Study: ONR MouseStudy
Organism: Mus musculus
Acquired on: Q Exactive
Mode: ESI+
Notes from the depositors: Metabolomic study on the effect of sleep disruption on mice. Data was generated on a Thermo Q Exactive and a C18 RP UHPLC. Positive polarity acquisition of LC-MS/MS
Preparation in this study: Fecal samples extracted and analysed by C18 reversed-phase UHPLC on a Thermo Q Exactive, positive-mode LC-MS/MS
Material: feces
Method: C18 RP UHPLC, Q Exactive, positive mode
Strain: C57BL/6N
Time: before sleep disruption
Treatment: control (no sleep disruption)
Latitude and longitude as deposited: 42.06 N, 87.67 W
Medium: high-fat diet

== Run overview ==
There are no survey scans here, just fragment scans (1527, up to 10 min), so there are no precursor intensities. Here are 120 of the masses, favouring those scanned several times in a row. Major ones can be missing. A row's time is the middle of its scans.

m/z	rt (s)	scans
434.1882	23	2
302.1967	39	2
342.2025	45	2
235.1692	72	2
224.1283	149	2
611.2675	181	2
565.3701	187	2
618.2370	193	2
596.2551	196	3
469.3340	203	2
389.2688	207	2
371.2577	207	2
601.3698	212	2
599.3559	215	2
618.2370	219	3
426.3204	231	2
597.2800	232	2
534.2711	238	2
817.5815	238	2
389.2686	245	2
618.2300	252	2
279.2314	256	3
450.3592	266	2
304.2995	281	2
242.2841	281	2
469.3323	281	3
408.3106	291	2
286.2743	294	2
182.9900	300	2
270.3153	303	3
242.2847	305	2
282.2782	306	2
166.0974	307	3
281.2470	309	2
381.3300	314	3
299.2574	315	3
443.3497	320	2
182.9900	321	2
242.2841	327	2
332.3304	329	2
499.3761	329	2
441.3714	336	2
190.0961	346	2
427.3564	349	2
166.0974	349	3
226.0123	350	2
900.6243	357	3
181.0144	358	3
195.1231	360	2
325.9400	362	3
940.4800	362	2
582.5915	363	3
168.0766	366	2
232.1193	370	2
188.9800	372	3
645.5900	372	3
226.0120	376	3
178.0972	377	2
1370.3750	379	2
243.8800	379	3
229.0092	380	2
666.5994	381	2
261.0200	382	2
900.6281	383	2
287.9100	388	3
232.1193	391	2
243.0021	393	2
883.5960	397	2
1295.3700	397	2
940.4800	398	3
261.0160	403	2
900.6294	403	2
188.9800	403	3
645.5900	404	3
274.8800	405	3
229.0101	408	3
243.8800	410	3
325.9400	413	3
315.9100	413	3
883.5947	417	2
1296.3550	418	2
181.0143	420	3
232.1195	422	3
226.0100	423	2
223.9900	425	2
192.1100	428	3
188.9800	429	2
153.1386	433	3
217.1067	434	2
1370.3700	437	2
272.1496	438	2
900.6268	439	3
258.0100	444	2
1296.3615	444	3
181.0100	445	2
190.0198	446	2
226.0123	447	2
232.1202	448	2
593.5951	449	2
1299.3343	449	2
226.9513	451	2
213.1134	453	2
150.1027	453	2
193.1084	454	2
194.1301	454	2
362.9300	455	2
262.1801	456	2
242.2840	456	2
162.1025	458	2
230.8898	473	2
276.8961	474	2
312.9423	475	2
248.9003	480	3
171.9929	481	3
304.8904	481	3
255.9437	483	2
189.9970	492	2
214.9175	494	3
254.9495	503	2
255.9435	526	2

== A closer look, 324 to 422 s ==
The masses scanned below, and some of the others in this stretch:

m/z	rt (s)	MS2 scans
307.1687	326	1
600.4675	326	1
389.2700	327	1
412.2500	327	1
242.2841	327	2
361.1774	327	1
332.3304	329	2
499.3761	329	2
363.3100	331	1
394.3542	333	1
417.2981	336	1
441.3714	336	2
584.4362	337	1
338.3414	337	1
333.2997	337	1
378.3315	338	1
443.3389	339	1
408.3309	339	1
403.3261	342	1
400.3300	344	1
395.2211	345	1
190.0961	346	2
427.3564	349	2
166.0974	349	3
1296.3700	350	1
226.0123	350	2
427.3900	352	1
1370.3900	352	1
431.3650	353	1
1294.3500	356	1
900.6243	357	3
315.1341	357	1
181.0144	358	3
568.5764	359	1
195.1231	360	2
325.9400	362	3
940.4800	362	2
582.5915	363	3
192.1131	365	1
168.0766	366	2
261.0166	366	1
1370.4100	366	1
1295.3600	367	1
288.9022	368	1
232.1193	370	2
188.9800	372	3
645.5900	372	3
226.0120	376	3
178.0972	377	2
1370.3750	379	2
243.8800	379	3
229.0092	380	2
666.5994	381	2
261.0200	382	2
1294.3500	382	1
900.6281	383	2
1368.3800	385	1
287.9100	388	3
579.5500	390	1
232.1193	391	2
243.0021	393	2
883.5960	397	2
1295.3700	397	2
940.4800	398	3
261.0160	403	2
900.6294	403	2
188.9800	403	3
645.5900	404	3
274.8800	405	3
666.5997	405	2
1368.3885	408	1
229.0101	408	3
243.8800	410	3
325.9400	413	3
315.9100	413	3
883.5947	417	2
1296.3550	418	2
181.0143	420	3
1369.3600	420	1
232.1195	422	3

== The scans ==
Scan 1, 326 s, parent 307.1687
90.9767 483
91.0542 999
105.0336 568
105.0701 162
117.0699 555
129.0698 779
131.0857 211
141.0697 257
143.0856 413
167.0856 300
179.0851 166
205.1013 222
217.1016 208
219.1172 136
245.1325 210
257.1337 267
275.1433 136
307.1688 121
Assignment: C21H23O2+; most likely C21H22O2 as [M+H]+. No structure assigned. Confidence 0.74.
Peaks: m/z 307.1688 C21H23O2+ (precursor); m/z 275.1433 C20H19O+; m/z 257.1337 C20H17+; m/z 245.1325 C19H17+; m/z 219.1172 C17H15+; m/z 217.1016 C17H13+; m/z 205.1013 C16H13+; m/z 179.0851 C14H11+; m/z 167.0856 C13H11+; m/z 143.0856 C11H11+; m/z 141.0697 C11H9+; m/z 131.0857 C10H11+; m/z 129.0698 C10H9+; m/z 117.0699 C9H9+; m/z 105.0701 C8H9+; m/z 105.0336 C7H5O+; m/z 91.0542 C7H7+

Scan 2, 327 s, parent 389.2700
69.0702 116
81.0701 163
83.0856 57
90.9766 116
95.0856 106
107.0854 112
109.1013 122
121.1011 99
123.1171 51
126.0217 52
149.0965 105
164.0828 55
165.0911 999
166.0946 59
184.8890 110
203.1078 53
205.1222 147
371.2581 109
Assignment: C24H37O4+; most likely C24H36O4 as [M+H]+. No structure assigned. Confidence 0.81.
Ranked candidates for C24H36O4 [M+H]+: CC(=CCCC(C)CCCC1(C)CCc2c(C)c(O)c(C)c(C)c2O1)C(=O)O (in silico): 12%; something else: 88%
Peaks: m/z 371.2581 C24H35O3+; m/z 205.1222 C13H17O2+; m/z 203.1078 C13H15O2+; m/z 165.0911 C10H13O2+; m/z 149.0965 C10H13O+; m/z 123.1171 C9H15+; m/z 121.1011 C9H13+; m/z 109.1013 C8H13+; m/z 107.0854 C8H11+; m/z 95.0856 C7H11+; m/z 83.0856 C6H11+; m/z 81.0701 C6H9+; m/z 69.0702 C5H9+

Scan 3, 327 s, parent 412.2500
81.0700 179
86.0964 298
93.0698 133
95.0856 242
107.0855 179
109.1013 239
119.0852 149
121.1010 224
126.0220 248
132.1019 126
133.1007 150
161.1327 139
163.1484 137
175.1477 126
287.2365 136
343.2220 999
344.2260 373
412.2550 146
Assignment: The ion is C22H38NO4S+. Confidence 0.94.
Peaks: m/z 412.2550 C22H38NO4S+ (precursor); m/z 287.2365 C20H31O+; m/z 175.1477 C13H19+; m/z 163.1484 C12H19+; m/z 161.1327 C12H17+; m/z 133.1007 C10H13+; m/z 132.1019 C6H14NO2+; m/z 126.0220 C2H8NO3S+; m/z 121.1010 C9H13+; m/z 119.0852 C9H11+; m/z 109.1013 C8H13+; m/z 107.0855 C8H11+; m/z 95.0856 C7H11+; m/z 93.0698 C7H9+; m/z 86.0964 C5H12N+; m/z 81.0700 C6H9+

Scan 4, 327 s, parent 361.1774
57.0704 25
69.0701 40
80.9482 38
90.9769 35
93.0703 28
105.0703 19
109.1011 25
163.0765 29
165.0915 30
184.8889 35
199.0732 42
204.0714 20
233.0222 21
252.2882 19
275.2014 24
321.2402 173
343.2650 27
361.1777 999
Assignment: By mass alone: 109.1011 C8H13+, 105.0703 C8H9+, 93.0703 C7H9+, 69.0701 C5H9+, 57.0704 C4H9+. No formula scored well. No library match.

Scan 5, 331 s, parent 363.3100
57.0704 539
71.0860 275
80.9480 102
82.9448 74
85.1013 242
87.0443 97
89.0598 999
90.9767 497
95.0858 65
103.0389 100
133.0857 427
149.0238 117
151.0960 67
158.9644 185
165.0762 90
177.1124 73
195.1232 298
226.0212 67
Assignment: [M+H]+ of C20H42O5; a weak lead is 3,6,9,12-Tetraoxatetracosan-1-ol, CCCCCCCCCCCCOCCOCCOCCOCCO or something close to it. Confidence 0.59. Likely class: Organooxygen compounds.
Peaks: m/z 195.1232 C8H19O5+; m/z 165.0762 C6H13O5+; m/z 151.0960 C6H15O4+; m/z 103.0389 C4H7O3+; m/z 95.0858 C7H11+; m/z 87.0443 C4H7O2+; m/z 85.1013 C6H13+; m/z 71.0860 C5H11+; m/z 57.0704 C4H9+

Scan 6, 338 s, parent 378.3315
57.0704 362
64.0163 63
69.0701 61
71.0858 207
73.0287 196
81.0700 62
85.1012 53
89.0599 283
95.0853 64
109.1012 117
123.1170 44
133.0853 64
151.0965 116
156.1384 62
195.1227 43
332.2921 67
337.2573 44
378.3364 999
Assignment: Best ion formula, uncertain: C22H45NNaO2+. This ion alone may not settle the call. Confidence 0.71.
Peaks: m/z 378.3364 C22H45NNaO2+ (precursor); m/z 332.2921 C20H39NNaO+; m/z 156.1384 C9H18NO+; m/z 123.1170 C9H15+; m/z 109.1012 C8H13+; m/z 95.0853 C7H11+; m/z 85.1012 C6H13+; m/z 81.0700 C6H9+; m/z 73.0287 C3H5O2+; m/z 71.0858 C5H11+; m/z 69.0701 C5H9+; m/z 64.0163 C2H3NNa+; m/z 57.0704 C4H9+

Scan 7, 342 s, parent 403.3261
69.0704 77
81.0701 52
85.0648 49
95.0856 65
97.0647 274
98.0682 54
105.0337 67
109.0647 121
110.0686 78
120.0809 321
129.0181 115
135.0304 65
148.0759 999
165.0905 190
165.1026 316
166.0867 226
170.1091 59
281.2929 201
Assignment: By mass alone: 120.0809 C8H10N+, 95.0856 C7H11+, 81.0701 C6H9+, 69.0704 C5H9+. No formula scored well. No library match.

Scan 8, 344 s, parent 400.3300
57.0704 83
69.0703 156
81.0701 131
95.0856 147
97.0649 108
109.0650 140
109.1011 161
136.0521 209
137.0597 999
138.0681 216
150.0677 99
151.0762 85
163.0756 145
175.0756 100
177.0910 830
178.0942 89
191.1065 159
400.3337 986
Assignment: By mass alone: 109.1011 C8H13+, 95.0856 C7H11+, 81.0701 C6H9+, 69.0703 C5H9+, 57.0704 C4H9+. No formula scored well. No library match.

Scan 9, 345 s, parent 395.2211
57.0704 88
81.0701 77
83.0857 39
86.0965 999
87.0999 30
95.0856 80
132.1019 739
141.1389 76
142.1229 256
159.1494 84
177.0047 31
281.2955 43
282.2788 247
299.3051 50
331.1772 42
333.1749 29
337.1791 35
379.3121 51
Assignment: By mass alone: 141.1389 C8H17N2+, 95.0856 C7H11+, 86.0965 C5H12N+, 81.0701 C6H9+, 57.0704 C4H9+. No formula scored well. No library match.

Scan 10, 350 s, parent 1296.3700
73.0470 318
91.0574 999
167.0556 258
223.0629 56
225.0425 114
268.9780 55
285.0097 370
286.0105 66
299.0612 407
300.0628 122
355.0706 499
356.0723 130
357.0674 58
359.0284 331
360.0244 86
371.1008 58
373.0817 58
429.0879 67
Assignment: Reads as siloxane background ion. Confidence 0.95.

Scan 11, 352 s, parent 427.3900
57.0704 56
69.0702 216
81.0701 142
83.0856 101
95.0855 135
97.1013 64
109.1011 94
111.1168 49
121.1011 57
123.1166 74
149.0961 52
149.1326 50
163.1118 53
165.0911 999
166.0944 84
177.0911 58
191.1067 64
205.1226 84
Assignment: By mass alone: 149.1326 C11H17+, 123.1166 C9H15+, 121.1011 C9H13+, 109.1011 C8H13+, 97.1013 C7H13+, 95.0855 C7H11+, 83.0856 C6H11+, 81.0701 C6H9+, 69.0702 C5H9+, 57.0704 C4H9+. No formula scored well. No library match. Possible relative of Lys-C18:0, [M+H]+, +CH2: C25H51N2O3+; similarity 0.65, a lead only.

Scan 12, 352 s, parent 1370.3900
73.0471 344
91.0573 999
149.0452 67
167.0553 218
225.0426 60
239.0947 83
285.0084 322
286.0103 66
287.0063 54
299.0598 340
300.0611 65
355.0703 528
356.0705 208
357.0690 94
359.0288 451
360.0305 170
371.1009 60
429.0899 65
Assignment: Reads as siloxane background ion. Confidence 0.95.

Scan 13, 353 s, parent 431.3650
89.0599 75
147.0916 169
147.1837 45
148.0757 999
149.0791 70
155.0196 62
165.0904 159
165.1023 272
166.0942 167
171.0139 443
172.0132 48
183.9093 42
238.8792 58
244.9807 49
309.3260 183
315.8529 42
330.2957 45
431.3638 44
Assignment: Best ion formula, uncertain: C30H48Na+. This ion alone may not settle the call. Some main peaks are unassigned, so the spectrum may be mixed.

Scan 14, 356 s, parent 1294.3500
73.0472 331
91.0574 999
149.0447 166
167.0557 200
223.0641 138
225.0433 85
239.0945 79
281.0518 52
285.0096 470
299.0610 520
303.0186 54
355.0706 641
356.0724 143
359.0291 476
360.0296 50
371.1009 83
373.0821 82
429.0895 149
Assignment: Reads as siloxane background ion. Confidence 0.95.

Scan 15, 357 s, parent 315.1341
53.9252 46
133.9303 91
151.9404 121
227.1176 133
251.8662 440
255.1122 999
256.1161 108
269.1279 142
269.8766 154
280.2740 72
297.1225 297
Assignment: Losses from the precursor: H2O to 297.1225, CH2O2 to 269.1279, C2H4O2 to 255.1122. No formula scored well. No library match.

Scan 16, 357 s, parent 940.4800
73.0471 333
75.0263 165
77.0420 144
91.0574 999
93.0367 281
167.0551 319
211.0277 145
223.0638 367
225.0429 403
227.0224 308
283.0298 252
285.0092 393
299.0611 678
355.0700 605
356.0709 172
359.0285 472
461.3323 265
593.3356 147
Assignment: Reads as siloxane background ion. Confidence 0.95.

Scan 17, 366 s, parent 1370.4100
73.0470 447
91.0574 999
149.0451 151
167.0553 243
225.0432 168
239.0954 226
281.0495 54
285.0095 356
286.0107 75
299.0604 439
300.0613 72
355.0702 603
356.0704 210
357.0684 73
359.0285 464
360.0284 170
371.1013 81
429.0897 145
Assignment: Reads as siloxane background ion. Confidence 0.95.

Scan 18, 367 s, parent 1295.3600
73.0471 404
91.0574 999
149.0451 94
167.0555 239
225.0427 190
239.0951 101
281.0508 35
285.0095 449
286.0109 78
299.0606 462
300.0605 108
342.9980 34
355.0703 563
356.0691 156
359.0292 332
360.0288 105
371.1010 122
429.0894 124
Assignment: Reads as siloxane background ion. Confidence 0.95.

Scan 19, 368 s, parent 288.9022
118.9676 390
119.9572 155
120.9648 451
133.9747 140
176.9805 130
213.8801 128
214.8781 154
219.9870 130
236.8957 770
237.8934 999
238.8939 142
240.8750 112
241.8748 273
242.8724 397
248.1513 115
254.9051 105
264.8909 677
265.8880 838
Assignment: Reads as inorganic or metal-containing ion. Confidence 0.80.

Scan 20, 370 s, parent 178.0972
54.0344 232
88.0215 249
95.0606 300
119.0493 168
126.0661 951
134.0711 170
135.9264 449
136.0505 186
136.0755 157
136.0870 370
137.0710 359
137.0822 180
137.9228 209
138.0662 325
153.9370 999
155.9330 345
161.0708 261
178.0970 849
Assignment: The ion is C9H12N3O+. Confidence 0.92.
Peaks: m/z 178.0970 C9H12N3O+ (precursor); m/z 161.0708 C9H9N2O+; m/z 138.0662 C6H8N3O+; m/z 137.0710 C7H9N2O+; m/z 136.0870 C7H10N3+; m/z 136.0755 C8H10NO+; m/z 136.0505 C6H6N3O+; m/z 134.0711 C7H8N3+; m/z 126.0661 C5H8N3O+; m/z 119.0493 C8H7O+; m/z 95.0606 C5H7N2+; m/z 54.0344 C3H4N+

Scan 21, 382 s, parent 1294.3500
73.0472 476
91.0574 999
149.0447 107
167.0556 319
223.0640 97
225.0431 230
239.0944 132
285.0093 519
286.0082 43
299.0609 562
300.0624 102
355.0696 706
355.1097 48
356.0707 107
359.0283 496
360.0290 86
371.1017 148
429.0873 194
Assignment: Reads as siloxane background ion. Confidence 0.95.

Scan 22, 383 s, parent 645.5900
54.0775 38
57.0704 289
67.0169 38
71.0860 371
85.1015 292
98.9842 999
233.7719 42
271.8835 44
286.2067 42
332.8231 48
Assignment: Best ion formula, uncertain: C39H82O4P+. Confidence 0.67. Likely class: Organic phosphoric acids and derivatives.
Ranked candidates for C39H81O4P [M+H]+: tris(11-methyldodecyl) phosphate, CC(C)CCCCCCCCCCOP(=O)(OCCCCCCCCCCC(C)C)OCCCCCCCCCCC(C)C: 9%; tritridecyl phosphate, CCCCCCCCCCCCCOP(=O)(OCCCCCCCCCCCCC)OCCCCCCCCCCCCC: 6%; something else: 85%
Peaks: m/z 98.9842 H4O4P+; m/z 85.1015 C6H13+; m/z 71.0860 C5H11+; m/z 57.0704 C4H9+

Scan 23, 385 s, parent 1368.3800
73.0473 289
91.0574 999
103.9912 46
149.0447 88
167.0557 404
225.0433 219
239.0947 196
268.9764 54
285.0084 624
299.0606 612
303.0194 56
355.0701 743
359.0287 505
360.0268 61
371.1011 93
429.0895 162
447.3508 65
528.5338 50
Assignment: Reads as siloxane background ion. Confidence 0.95.

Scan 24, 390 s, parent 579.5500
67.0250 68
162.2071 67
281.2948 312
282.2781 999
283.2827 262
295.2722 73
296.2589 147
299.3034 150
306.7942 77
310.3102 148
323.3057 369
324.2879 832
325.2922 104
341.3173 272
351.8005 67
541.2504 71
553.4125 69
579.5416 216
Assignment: C36H71N2O3+; most likely C36H70N2O3 as [M+H]+. No structure assigned. Confidence 0.82.
Ranked candidates for C36H70N2O3 [M+H]+: CCCCCCCCCCCCCCCC(=O)NCCN(C(C)=O)C(=O)CCCCCCCCCCCCCCC (in silico): 13%; CCCCCCCCCCCCCCCC(=O)N(CCNC(C)=O)C(=O)CCCCCCCCCCCCCCC (in silico): 3%; something else: 84%
Peaks: m/z 579.5416 C36H71N2O3+ (precursor); m/z 341.3173 C20H41N2O2+; m/z 324.2879 C20H38NO2+; m/z 323.3057 C20H39N2O+; m/z 310.3102 C20H40NO+; m/z 296.2589 C18H34NO2+; m/z 282.2781 C18H36NO+; m/z 281.2948 C18H37N2+

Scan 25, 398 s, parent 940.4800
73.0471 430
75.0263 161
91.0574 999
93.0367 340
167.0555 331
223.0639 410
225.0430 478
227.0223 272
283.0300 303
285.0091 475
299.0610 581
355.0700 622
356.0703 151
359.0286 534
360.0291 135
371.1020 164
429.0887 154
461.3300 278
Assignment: Reads as siloxane background ion. Confidence 0.95.

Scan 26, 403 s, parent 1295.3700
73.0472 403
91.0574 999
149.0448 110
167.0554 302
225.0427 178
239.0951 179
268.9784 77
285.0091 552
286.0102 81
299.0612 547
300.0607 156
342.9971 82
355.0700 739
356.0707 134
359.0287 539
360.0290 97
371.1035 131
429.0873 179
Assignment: Reads as siloxane background ion. Confidence 0.95.

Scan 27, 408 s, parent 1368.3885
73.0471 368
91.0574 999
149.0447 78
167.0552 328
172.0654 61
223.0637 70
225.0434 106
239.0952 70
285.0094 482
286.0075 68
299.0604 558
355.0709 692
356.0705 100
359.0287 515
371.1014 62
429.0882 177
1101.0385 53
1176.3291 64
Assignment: Reads as siloxane background ion. Confidence 0.95.

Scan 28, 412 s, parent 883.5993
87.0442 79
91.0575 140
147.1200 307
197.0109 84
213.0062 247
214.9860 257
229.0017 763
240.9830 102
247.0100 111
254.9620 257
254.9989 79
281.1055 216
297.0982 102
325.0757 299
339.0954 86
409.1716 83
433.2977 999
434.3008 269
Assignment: By mass alone: 87.0442 C4H7O2+. No formula scored well. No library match.

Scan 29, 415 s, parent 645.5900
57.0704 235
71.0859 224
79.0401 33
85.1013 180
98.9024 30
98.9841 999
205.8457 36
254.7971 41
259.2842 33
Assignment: Best ion formula, uncertain: C39H82O4P+. Confidence 0.67. Likely class: Organic phosphoric acids and derivatives.
Ranked candidates for C39H81O4P [M+H]+: tris(11-methyldodecyl) phosphate, CC(C)CCCCCCCCCCOP(=O)(OCCCCCCCCCCC(C)C)OCCCCCCCCCCC(C)C: 9%; tritridecyl phosphate, CCCCCCCCCCCCCOP(=O)(OCCCCCCCCCCCCC)OCCCCCCCCCCCCC: 6%; something else: 85%
Peaks: m/z 98.9841 H4O4P+; m/z 85.1013 C6H13+; m/z 71.0859 C5H11+; m/z 57.0704 C4H9+

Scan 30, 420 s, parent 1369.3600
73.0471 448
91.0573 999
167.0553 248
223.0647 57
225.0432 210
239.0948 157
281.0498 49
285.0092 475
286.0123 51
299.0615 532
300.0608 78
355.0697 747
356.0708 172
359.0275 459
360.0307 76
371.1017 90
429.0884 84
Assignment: Reads as siloxane background ion. Confidence 0.95.

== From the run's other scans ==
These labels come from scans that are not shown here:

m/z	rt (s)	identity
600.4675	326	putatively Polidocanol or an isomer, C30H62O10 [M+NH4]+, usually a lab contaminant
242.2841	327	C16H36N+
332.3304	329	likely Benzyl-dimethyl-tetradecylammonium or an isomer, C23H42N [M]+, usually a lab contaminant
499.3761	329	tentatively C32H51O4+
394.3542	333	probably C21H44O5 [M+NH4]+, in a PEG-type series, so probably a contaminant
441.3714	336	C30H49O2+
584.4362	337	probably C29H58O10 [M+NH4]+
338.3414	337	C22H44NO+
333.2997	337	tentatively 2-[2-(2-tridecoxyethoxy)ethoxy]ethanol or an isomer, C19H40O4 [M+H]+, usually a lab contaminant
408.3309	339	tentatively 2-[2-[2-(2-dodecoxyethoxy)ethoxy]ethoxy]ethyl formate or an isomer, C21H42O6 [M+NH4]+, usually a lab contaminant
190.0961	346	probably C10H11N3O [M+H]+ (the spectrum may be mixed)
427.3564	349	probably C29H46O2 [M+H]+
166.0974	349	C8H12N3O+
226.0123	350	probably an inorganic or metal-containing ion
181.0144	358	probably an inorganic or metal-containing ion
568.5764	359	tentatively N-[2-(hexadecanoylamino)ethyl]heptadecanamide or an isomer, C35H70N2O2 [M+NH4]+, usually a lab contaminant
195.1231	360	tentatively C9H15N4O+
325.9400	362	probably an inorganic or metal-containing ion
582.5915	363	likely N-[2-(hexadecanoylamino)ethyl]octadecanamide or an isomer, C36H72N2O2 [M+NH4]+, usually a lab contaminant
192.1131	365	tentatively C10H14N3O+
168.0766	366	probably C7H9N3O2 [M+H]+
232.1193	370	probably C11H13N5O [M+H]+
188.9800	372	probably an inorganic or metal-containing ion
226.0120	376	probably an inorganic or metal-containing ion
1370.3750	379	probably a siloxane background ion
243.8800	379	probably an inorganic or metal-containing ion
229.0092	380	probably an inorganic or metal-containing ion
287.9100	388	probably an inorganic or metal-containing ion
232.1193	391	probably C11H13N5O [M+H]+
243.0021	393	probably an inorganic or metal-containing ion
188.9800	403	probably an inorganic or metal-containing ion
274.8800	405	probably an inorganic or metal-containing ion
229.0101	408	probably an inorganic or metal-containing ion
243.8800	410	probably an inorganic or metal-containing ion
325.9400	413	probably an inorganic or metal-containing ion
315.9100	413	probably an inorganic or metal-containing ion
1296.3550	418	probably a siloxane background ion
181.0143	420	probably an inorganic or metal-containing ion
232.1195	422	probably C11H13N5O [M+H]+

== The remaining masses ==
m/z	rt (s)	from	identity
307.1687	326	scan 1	probably C21H22O2 [M+H]+
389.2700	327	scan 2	probably C24H36O4 [M+H]+
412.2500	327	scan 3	C22H38NO4S+
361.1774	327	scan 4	unassigned
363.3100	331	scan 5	tentatively 3,6,9,12-Tetraoxatetracosan-1-ol or an isomer, C20H42O5 [M+H]+, usually a lab contaminant
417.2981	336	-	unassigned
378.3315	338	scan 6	tentatively C22H45NNaO2+
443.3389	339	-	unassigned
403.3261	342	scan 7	unassigned
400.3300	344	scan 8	unassigned
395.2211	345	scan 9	unassigned
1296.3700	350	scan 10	probably a siloxane background ion
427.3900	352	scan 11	unassigned
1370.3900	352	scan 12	probably a siloxane background ion
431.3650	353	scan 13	tentatively C30H48Na+ (the spectrum may be mixed)
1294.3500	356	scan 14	probably a siloxane background ion
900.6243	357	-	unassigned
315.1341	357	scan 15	unassigned
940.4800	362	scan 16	probably a siloxane background ion
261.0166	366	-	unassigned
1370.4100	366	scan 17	probably a siloxane background ion
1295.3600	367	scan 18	probably a siloxane background ion
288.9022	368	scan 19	probably an inorganic or metal-containing ion
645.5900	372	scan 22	tentatively C39H82O4P+
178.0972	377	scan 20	C9H12N3O+
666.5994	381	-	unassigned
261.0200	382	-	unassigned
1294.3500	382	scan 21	probably a siloxane background ion
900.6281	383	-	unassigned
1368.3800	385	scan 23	probably a siloxane background ion
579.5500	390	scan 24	probably C36H70N2O3 [M+H]+
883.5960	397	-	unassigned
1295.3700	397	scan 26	probably a siloxane background ion
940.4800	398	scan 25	probably a siloxane background ion
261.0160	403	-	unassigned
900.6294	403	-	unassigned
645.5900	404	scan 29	tentatively C39H82O4P+
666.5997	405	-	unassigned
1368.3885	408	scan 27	probably a siloxane background ion
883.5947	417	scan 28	unassigned
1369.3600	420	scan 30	probably a siloxane background ion